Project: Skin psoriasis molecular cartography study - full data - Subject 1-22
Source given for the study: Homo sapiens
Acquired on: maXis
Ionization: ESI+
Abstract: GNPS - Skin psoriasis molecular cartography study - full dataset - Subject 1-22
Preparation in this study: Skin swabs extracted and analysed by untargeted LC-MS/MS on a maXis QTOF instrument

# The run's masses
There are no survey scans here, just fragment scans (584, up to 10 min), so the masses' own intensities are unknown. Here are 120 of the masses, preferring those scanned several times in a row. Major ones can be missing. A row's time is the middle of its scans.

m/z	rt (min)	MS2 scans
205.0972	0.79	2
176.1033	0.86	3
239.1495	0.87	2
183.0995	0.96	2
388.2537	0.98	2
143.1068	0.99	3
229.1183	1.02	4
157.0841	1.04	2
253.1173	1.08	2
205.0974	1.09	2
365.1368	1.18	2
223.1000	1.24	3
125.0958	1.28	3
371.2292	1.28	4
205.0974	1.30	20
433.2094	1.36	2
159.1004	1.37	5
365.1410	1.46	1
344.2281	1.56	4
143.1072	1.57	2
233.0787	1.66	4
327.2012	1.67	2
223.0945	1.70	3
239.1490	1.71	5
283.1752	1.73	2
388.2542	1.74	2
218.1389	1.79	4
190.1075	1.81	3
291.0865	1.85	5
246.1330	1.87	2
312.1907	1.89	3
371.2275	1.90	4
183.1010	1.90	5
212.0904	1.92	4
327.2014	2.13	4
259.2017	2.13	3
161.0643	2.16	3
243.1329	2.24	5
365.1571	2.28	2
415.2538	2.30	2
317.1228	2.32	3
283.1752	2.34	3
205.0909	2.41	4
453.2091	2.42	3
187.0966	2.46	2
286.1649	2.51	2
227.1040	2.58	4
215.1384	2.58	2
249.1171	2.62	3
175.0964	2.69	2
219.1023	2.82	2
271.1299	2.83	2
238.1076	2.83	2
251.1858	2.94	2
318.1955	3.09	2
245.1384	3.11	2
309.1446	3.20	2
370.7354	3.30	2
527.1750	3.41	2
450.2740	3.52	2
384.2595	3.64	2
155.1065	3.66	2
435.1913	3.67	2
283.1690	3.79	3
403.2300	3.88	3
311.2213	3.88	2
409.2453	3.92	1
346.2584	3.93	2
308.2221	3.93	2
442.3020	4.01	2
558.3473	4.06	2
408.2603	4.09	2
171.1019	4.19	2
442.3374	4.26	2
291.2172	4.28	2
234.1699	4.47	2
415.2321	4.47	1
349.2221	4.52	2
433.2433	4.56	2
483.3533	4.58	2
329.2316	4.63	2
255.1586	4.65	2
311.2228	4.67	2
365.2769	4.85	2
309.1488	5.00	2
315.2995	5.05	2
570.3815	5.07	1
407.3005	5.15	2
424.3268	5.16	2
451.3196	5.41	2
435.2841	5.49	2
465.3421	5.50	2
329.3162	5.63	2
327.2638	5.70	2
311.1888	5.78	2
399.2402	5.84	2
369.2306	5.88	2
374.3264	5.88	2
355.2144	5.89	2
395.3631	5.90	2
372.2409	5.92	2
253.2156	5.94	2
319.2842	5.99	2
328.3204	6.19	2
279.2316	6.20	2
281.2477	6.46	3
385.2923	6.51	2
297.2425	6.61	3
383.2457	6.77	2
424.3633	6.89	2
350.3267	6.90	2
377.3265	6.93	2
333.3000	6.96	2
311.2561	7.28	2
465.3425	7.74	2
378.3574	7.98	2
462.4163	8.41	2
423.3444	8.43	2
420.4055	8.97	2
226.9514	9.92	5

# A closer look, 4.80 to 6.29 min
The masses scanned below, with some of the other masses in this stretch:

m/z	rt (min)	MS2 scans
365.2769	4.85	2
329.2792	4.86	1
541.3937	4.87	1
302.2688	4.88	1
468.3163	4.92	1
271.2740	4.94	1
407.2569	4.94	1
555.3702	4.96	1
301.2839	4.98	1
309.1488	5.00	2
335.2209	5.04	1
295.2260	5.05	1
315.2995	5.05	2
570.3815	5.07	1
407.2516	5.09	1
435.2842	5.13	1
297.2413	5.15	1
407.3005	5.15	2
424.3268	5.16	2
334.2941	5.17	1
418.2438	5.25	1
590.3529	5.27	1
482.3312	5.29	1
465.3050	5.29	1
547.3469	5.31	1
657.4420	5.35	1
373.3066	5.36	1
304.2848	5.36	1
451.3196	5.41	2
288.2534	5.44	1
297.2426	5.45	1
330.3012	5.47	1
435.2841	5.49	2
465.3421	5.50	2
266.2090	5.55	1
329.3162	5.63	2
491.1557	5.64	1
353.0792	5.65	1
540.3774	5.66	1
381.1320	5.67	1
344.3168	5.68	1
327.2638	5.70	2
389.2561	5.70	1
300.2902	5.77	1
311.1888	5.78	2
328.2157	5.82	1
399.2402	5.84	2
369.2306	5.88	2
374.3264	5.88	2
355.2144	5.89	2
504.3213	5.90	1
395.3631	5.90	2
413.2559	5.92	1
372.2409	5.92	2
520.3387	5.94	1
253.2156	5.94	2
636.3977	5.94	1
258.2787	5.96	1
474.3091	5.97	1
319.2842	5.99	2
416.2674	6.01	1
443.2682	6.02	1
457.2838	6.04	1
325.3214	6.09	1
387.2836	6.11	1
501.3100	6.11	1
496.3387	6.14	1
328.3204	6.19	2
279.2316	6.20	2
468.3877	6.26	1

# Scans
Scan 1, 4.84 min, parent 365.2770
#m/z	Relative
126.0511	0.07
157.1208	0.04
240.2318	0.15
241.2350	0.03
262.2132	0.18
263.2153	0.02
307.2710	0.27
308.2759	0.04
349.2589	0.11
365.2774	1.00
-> Likely Lauramidopropyl betaine, CCCCCCCCCCCC(=O)NCCC[N+](C)(C)CC(=O)[O-] or a close isomer (C19H38N2O3, [M+Na]+). This scan alone may not settle the call.
Peaks: 240.2318 C15H30NO+; 262.2132 C15H29NNaO+; 307.2710 C17H36N2NaO+ (C2H2O2 lost); 365.2774 precursor

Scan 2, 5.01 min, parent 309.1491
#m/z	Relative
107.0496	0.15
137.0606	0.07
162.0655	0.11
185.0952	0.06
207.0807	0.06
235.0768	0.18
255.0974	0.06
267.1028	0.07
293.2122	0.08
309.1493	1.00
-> Tentative composition C20H21O3+.

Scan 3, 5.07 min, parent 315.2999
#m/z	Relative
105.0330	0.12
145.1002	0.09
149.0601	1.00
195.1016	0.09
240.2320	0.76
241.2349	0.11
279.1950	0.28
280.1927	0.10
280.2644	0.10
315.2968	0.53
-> Formula candidates: C18H39N2O2+ 0.69. Top candidate: [M+H]+ of C18H38N2O2. Under C18H39N2O2+: fragments: 280.2644 C18H34NO+, 240.2320 C15H30NO+, 145.1002 C11H13+. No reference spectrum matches.

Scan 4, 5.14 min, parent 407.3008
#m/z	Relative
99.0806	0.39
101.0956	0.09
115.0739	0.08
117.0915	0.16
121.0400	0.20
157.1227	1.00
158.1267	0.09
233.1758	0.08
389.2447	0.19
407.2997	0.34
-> Tentative composition C21H43O7+. This scan alone may not settle the call.
Peaks: 99.0806 C6H11O+; 101.0956 C6H13O+; 117.0915 C6H13O2+; 157.1227 C9H17O2+; 233.1758 C12H25O4+; 407.2997 precursor
Candidates, with the chance of each: PPG (7), CC(O)COC(C)COC(C)COC(C)COC(C)COC(C)COC(C)CO as [M+H-H2O]+, p=0.22; C=CCOCC(C)OCC(C)OCC(C)OCC(C)OCC(C)OCC(C)O as [M+H]+, p=0.13; CCC(C)(C)C(=O)OCC(C)OCC(C)OCC(C)OCC(C)OCC(C)O as [M+H]+, p=0.04; something else, p=0.61

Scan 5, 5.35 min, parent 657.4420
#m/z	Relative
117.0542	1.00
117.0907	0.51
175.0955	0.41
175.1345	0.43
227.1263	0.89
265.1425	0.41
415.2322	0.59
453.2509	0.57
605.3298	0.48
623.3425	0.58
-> Tentative composition C32H65O13+. This scan alone may not settle the call.

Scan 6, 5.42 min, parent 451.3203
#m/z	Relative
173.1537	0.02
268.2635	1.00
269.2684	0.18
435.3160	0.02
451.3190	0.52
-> Tentatively CCCCCCCCCCCCCC(=O)NCCC[N+](C)(C)CC(O)CS(=O)(=O)[O-] or a related isomer (C22H46N2O5S, [M+H]+).
Peaks: 268.2635 C17H34NO+; 451.3190 precursor

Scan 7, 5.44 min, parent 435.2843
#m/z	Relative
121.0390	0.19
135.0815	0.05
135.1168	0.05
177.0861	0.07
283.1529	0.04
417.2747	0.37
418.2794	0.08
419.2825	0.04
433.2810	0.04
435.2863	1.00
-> Tentative composition C24H39N2O5+.
Peaks: 121.0390 C6H5N2O+; 135.0815 C9H11O+; 135.1168 C10H15+; 177.0861 C6H13N2O4+; 283.1529 C15H23O5+; 417.2747 C24H37N2O4+ (H2O lost)

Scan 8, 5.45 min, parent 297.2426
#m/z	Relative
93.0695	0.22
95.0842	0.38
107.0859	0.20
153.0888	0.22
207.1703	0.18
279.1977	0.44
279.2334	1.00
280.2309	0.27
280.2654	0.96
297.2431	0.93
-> Composition C18H33O3+; not identified further. Much of the strong signal is not assigned to this ion.

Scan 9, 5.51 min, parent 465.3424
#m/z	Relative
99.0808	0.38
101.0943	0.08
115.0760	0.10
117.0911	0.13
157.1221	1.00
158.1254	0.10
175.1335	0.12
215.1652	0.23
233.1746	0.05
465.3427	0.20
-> Likely formula C24H48O8 ([M+H]+, ion C24H49O8+).
Peaks: 99.0808 C6H11O+; 115.0760 C6H11O2+; 117.0911 C6H13O2+; 157.1221 C9H17O2+; 175.1335 C9H19O3+; 215.1652 C12H23O3+; 233.1746 C12H25O4+; 465.3427 precursor
Candidates for C24H48O8 [M+H]+, with the chance of each: C=CCOCC(C)OCC(C)OCC(C)OCC(C)OCC(C)OCC(C)OCC(C)O (in silico), p=0.16; CCC(C)(C)C(=O)OCC(C)OCC(C)OCC(C)OCC(C)OCC(C)OCC(C)O, p=0.03; something else, p=0.81

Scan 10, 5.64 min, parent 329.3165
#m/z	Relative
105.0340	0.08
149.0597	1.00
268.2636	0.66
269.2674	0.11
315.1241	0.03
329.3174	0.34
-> Tentative composition C19H41N2O2+.

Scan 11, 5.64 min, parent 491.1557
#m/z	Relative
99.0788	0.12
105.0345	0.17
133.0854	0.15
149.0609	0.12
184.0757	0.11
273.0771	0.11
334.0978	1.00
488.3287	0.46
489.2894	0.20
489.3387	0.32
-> Formula: undetermined. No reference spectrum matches.

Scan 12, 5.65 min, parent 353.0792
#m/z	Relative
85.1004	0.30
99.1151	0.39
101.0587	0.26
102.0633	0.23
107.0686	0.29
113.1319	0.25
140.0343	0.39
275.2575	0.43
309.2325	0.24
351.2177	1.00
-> Low-mass fragments fit 140.0343 C6H6NO3+, 113.1319 C8H17+, 85.1004 C6H13+. Formula: undetermined. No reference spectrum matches.

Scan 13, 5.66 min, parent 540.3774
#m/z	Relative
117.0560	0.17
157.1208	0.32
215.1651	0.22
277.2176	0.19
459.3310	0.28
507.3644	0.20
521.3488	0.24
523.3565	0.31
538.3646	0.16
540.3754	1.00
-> Tentative composition C26H54NO10+. This scan alone may not settle the call.

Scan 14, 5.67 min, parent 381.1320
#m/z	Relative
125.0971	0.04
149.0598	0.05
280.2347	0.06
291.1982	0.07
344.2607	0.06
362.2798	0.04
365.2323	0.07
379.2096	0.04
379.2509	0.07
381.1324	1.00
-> Tentative composition C20H22NaO6+. This scan alone may not settle the call.

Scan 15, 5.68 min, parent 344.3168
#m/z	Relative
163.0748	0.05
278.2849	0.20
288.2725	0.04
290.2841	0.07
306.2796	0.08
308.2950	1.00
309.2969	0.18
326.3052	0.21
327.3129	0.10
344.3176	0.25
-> Likely formula C20H41NO3 ([M+H]+, ion C20H42NO3+).
Peaks: 278.2849 C19H36N+; 290.2841 C20H36N+ (3 H2O lost); 308.2950 C20H38NO+ (2 H2O lost); 326.3052 C20H40NO2+ (H2O lost); 344.3176 precursor

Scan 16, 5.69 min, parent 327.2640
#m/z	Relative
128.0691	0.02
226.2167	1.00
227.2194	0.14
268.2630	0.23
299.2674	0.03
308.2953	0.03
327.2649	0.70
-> Likely formula C18H34N2O3 ([M+H]+, ion C18H35N2O3+).
Peaks: 226.2167 C14H28NO+; 268.2630 C17H34NO+ (CHNO2 lost); 327.2649 precursor

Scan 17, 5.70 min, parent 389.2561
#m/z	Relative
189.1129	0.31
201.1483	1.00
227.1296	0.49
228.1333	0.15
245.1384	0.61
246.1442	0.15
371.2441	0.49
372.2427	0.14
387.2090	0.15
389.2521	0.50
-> Mass differences fit H2O to 371.2441. Formula: undetermined. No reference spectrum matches.

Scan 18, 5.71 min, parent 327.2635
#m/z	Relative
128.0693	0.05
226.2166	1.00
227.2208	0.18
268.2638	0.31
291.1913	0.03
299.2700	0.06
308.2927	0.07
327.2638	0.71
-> Likely formula C18H34N2O3 ([M+H]+, ion C18H35N2O3+).
Peaks: 128.0693 C6H10NO2+; 226.2166 C14H28NO+; 268.2638 C17H34NO+ (CHNO2 lost); 299.2700 C17H35N2O2+ (CO lost); 327.2638 precursor

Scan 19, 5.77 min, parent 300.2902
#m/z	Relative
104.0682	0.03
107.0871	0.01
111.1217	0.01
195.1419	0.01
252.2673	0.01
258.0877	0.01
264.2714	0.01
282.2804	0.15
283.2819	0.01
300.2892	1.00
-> Likely formula C18H37NO2 ([M+H]+, ion C18H38NO2+).
Peaks: 252.2673 C17H34N+ (CH4O2 lost); 282.2804 C18H36NO+ (H2O lost); 300.2892 precursor

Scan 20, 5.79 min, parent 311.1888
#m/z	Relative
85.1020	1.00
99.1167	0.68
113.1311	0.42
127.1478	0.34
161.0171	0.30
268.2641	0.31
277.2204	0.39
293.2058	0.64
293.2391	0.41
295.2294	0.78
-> Low-mass fragments fit 127.1478 C9H19+, 113.1311 C8H17+, 99.1167 C7H15+, 85.1020 C6H13+. Formula: undetermined. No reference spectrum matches.

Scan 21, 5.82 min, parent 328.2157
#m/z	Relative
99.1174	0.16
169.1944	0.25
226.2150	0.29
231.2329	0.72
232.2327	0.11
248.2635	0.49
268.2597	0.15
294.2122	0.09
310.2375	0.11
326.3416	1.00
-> Low-mass fragments fit 169.1944 C12H25+, 99.1174 C7H15+. Formula: undetermined. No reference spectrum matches.

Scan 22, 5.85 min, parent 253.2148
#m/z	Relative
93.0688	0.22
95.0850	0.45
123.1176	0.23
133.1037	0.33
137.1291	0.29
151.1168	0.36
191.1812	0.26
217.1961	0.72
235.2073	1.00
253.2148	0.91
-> Tentative composition C16H29O2+.

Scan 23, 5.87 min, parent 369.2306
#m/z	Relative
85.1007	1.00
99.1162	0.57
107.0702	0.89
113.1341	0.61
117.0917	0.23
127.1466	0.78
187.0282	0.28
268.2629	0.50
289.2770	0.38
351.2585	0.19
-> Low-mass fragments fit 117.0917 C6H13O2+, 107.0702 C4H11O3+, 99.1162 C7H15+, 85.1007 C6H13+. Formula: undetermined. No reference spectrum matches.

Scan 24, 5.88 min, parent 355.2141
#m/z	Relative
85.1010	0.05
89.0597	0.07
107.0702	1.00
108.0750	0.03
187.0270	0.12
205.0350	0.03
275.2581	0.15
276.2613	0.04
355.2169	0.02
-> Likely 2-(2-dodecoxyethoxy)ethyl hydrogen sulfate, CCCCCCCCCCCCOCCOCCOS(=O)(=O)O or a close isomer (C16H34O6S, [M+H]+). Class: Organic sulfuric acids and derivatives.
Peaks: 85.1010 C6H13+; 89.0597 C4H9O2+; 107.0702 C4H11O3+; 187.0270 C4H11O6S+; 275.2581 C16H35O3+ (SO3 lost); 355.2169 precursor

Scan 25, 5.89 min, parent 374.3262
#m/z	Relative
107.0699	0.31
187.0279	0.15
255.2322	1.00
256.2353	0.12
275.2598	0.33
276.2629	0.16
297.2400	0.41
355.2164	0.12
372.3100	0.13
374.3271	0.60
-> Tentative composition C21H44NO4+.
Peaks: 107.0699 C4H11O3+; 255.2322 C16H31O2+; 297.2400 C18H33O3+; 374.3271 precursor

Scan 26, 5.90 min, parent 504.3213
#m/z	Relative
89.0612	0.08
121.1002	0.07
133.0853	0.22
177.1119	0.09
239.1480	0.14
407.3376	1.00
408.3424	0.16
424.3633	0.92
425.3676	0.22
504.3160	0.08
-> Tentatively C12-alkyl-5-ethoxy-sulfate, CCCCCCCCCCCCOCCOCCOCCOCCOCCOS(=O)(=O)O or a related isomer (C22H46O9S, [M+NH4]+).
Peaks: 121.1002 C9H13+; 133.0853 C6H13O3+; 177.1119 C8H17O4+; 407.3376 C22H47O6+ (H3NO3S lost); 504.3160 precursor

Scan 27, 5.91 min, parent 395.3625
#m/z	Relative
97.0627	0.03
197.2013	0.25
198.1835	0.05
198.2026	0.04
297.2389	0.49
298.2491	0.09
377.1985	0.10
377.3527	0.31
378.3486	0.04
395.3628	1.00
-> Composition C24H47N2O2+; not identified further. This scan alone may not settle the call.

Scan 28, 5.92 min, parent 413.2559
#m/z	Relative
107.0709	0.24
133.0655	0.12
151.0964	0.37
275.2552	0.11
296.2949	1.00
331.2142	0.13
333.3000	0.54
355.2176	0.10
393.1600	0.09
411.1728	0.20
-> Composition C19H41O7S+; not identified further. This scan alone may not settle the call.

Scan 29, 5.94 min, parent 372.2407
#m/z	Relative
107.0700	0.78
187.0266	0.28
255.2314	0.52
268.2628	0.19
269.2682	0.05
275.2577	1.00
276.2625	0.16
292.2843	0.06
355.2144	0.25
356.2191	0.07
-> Appears at about the same time as scan 24, and the two masses fit one molecule, C16H34O6S, as [M+H]+ there and [M+NH4]+ here. Tentatively 2-(2-dodecoxyethoxy)ethyl hydrogen sulfate, CCCCCCCCCCCCOCCOCCOS(=O)(=O)O or a related isomer (C16H34O6S, [M+NH4]+). Class: Organic sulfuric acids and derivatives.
Peaks: 107.0700 C4H11O3+; 187.0266 C4H11O6S+; 275.2577 C16H35O3+ (H3NO3S lost); 355.2144 C16H35O6S+ (NH3 lost)

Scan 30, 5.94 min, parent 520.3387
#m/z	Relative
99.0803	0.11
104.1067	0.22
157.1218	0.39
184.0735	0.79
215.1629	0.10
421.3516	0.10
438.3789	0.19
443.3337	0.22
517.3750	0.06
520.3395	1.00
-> lysophosphatidylcholine; LPC 18:2; C26H50NO7P; [M+H]+.
Peaks: 99.0803 C6H11O+; 104.1067 C5H14NO+; 157.1218 C9H17O2+; 184.0735 C5H15NO4P+; 215.1629 C12H23O3+; 520.3395 precursor

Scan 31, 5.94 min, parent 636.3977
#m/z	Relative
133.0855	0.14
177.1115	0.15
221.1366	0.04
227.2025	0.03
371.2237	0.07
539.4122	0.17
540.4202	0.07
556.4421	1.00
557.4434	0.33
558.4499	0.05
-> Tentative composition C28H62NO12S+.

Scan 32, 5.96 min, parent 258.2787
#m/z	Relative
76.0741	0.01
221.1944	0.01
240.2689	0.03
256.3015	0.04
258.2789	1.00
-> Composition C16H36NO+; not identified further.

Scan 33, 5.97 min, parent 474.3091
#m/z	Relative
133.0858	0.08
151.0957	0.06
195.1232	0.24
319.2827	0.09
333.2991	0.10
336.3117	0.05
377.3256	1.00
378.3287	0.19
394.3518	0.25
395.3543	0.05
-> Tentatively CCCCCCCCCCCCCOCCOCCOCCOCCOS(=O)(=O)O or a related isomer (C21H44O8S, [M+NH4]+). Class: Organic sulfuric acids and derivatives.
Peaks: 133.0858 C6H13O3+; 151.0957 C6H15O4+; 195.1232 C8H19O5+; 319.2827 C18H39O4+; 333.2991 C19H41O4+; 377.3256 C21H45O5+ (H3NO3S lost)

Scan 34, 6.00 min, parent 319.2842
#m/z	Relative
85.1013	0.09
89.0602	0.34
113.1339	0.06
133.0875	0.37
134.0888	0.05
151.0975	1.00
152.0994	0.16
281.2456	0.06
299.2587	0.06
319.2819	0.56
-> Tentatively Triethylene Glycol Monododecyl Ether, CCCCCCCCCCCCOCCOCCOCCO or a related isomer (C18H38O4, [M+H]+). Class: Organooxygen compounds. This scan alone may not settle the call.
Peaks: 85.1013 C6H13+; 151.0975 C6H15O4+; 319.2819 precursor

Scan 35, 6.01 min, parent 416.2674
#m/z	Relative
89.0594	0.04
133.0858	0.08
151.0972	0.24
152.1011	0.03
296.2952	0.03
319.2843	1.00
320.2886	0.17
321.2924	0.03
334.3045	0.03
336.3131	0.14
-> Tentatively 2-[2-(2-dodecoxyethoxy)ethoxy]ethyl hydrogen sulfate, CCCCCCCCCCCCOCCOCCOCCOS(=O)(=O)O or a related isomer (C18H38O7S, [M+NH4]+).
Peaks: 133.0858 C6H13O3+; 151.0972 C6H15O4+; 319.2843 C18H39O4+ (H3NO3S lost)

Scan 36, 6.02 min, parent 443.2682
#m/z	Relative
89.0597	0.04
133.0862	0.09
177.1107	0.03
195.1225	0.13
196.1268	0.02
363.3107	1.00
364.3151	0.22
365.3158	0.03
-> Likely CCCCCCCCCCCCOCCOCCOCCOCCOS(=O)(=O)O or a close isomer (C20H42O8S, [M+H]+). Class: Organic sulfuric acids and derivatives.
Peaks: 89.0597 C4H9O2+; 133.0862 C6H13O3+; 195.1225 C8H19O5+; 363.3107 C20H43O5+ (SO3 lost)

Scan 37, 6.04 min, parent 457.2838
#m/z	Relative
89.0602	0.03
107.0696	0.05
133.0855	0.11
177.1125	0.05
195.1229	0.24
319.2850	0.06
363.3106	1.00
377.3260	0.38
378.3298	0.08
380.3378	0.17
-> Appears at about the same time as scan 33, and the two masses fit one molecule, C21H44O8S, as [M+NH4]+ there and [M+H]+ here. Tentatively CCCCCCCCCCCCCOCCOCCOCCOCCOS(=O)(=O)O or a related isomer (C21H44O8S, [M+H]+).
Peaks: 107.0696 C4H11O3+; 133.0855 C6H13O3+; 177.1125 C8H17O4+; 195.1229 C8H19O5+; 319.2850 C18H39O4+; 363.3106 C20H43O5+ (CH2O3S lost); 377.3260 C21H45O5+ (SO3 lost)

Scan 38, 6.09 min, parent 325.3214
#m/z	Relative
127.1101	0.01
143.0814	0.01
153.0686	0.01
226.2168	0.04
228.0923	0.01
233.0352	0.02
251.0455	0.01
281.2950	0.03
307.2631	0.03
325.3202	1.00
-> Tentative composition C20H41N2O+.

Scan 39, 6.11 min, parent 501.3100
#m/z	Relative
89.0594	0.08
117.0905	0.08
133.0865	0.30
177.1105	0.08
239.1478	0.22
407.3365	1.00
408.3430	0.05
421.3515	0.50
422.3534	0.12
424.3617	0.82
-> Tentatively CCCCCCCCCCCCCOCCOCCOCCOCCOCCOS(=O)(=O)O or a related isomer (C23H48O9S, [M+H]+). Class: Organic sulfuric acids and derivatives. This scan alone may not settle the call.
Peaks: 89.0594 C4H9O2+; 117.0905 C6H13O2+; 133.0865 C6H13O3+; 407.3365 C22H47O6+ (CH2O3S lost); 421.3515 C23H49O6+ (SO3 lost)

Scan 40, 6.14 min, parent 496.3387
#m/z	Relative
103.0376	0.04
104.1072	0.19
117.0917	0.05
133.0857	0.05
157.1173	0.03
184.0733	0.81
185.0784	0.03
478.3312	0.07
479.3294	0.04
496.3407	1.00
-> Level 3: LPC 16:0 | C24H50NO7P | [M+H]+.
Peaks: 104.1072 C5H14NO+; 117.0917 C6H13O2+; 184.0733 C5H15NO4P+; 478.3312 C24H49NO6P+ (H2O lost); 496.3407 precursor

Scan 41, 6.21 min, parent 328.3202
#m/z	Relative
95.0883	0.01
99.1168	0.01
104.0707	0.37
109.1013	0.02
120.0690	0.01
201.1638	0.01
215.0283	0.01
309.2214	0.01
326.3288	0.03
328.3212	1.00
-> Composition C20H42NO2+; not identified further.
Peaks: 104.0707 C4H10NO2+; 109.1013 C8H13+; 328.3212 precursor

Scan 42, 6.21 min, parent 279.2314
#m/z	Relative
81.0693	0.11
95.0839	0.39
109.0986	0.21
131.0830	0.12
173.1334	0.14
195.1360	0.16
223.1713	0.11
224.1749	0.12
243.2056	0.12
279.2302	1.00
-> Composition C18H31O2+; not identified further. This scan alone may not settle the call.

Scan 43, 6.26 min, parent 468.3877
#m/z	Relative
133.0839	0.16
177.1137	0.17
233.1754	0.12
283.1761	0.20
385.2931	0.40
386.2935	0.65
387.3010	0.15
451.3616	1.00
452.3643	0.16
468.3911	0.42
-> Tentatively Hexaethylene glycol monododecyl ether, CCCCCCCCCCCCOCCOCCOCCOCCOCCOCCO or a related isomer (C24H50O7, [M+NH4]+).

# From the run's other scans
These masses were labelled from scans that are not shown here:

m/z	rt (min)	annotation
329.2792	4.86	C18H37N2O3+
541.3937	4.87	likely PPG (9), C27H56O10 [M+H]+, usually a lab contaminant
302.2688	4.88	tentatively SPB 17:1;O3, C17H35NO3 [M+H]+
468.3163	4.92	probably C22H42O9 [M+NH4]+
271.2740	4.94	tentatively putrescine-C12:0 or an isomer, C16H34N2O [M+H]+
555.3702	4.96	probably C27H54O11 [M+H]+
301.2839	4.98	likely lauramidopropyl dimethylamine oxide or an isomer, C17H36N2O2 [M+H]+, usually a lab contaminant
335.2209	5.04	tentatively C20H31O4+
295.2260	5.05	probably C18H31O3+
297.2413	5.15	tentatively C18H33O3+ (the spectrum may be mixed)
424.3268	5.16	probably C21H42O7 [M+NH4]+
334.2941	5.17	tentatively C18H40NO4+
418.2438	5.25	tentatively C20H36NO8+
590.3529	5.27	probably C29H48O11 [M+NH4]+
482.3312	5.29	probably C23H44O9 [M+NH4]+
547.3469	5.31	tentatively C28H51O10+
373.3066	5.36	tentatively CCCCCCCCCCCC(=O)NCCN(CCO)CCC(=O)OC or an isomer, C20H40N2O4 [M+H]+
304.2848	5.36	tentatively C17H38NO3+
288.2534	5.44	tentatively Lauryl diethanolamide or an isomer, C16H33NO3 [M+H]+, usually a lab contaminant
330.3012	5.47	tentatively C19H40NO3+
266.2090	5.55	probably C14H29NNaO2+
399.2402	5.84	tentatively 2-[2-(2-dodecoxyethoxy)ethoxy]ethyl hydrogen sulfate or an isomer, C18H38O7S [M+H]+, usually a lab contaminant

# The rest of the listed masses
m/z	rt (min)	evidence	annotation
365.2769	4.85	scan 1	likely Lauramidopropyl betaine or an isomer, C19H38N2O3 [M+Na]+, usually a lab contaminant
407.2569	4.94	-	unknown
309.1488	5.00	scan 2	tentatively C20H21O3+
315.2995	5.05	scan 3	unknown
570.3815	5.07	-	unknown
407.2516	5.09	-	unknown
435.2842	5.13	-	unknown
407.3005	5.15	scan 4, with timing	probably [M+H]+ of the molecule that gives 424.3268 (C21H42O7)
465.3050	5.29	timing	probably [M+H]+ of the molecule that gives 482.3312 (C23H44O9)
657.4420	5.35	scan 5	tentatively C32H65O13+
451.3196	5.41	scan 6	tentatively CCCCCCCCCCCCCC(=O)NCCC[N+](C)(C)CC(O)CS(=O)(=O)[O-] or an isomer, C22H46N2O5S [M+H]+, usually a lab contaminant
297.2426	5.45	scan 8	probably C18H33O3+ (the spectrum may be mixed)
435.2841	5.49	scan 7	tentatively C24H39N2O5+
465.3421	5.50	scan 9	probably C24H48O8 [M+H]+
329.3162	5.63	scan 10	tentatively C19H41N2O2+
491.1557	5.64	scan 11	unknown
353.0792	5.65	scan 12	unknown
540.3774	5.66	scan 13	tentatively C26H54NO10+
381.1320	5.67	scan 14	tentatively C20H22NaO6+
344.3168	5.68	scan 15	probably C20H41NO3 [M+H]+
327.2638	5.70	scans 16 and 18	probably C18H34N2O3 [M+H]+
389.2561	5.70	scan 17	unknown
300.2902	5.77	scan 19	probably C18H37NO2 [M+H]+
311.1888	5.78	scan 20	unknown
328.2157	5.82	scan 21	unknown
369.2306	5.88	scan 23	unknown
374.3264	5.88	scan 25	tentatively C21H44NO4+
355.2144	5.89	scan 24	likely 2-(2-dodecoxyethoxy)ethyl hydrogen sulfate or an isomer, C16H34O6S [M+H]+, usually a lab contaminant
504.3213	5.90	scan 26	tentatively C12-alkyl-5-ethoxy-sulfate or an isomer, C22H46O9S [M+NH4]+, usually a lab contaminant
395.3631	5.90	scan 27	probably C24H47N2O2+
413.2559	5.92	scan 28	probably C19H41O7S+
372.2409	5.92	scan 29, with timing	probably [M+NH4]+ of the molecule that gives 355.2144 (likely 2-(2-dodecoxyethoxy)ethyl hydrogen sulfate or an isomer), usually a lab contaminant
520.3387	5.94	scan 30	LPC 18:2, C26H50NO7P [M+H]+
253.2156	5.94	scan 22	tentatively C16H29O2+
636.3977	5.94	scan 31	tentatively C28H62NO12S+
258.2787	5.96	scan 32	probably C16H36NO+
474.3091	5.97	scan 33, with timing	probably [M+NH4]+ of the molecule that gives 457.2838 (tentatively CCCCCCCCCCCCCOCCOCCOCCOCCOS(=O)(=O)O or an isomer), usually a lab contaminant
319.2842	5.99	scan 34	tentatively Triethylene Glycol Monododecyl Ether or an isomer, C18H38O4 [M+H]+, usually a lab contaminant
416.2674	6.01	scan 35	tentatively 2-[2-(2-dodecoxyethoxy)ethoxy]ethyl hydrogen sulfate or an isomer, C18H38O7S [M+NH4]+, usually a lab contaminant
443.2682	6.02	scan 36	likely CCCCCCCCCCCCOCCOCCOCCOCCOS(=O)(=O)O or an isomer, C20H42O8S [M+H]+, usually a lab contaminant
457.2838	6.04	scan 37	tentatively CCCCCCCCCCCCCOCCOCCOCCOCCOS(=O)(=O)O or an isomer, C21H44O8S [M+H]+, usually a lab contaminant
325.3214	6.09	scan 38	tentatively C20H41N2O+
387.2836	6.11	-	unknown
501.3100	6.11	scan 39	tentatively CCCCCCCCCCCCCOCCOCCOCCOCCOCCOS(=O)(=O)O or an isomer, C23H48O9S [M+H]+, usually a lab contaminant
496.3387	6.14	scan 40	LPC 16:0, C24H50NO7P [M+H]+
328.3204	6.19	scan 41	C20H42NO2+
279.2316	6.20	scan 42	probably C18H31O2+
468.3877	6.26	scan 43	tentatively Hexaethylene glycol monododecyl ether or an isomer, C24H50O7 [M+NH4]+, usually a lab contaminant

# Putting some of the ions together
- At 5.16 min, 2 masses probably come from one molecule, C21H42O7: 424.3268 [M+NH4]+ and 407.3005 [M+H]+.
- At 5.29 min, 2 masses probably come from one molecule, C23H44O9: 482.3312 [M+NH4]+ and 465.3050 [M+H]+.
- At 5.89 min, 2 masses probably come from one molecule, likely 2-(2-dodecoxyethoxy)ethyl hydrogen sulfate or an isomer (C16H34O6S), usually a lab contaminant: 355.2144 [M+H]+ and 372.2409 [M+NH4]+.
- At 6.04 min, 2 masses probably come from one molecule, tentatively CCCCCCCCCCCCCOCCOCCOCCOCCOS(=O)(=O)O or an isomer (C21H44O8S), usually a lab contaminant: 457.2838 [M+H]+ and 474.3091 [M+NH4]+.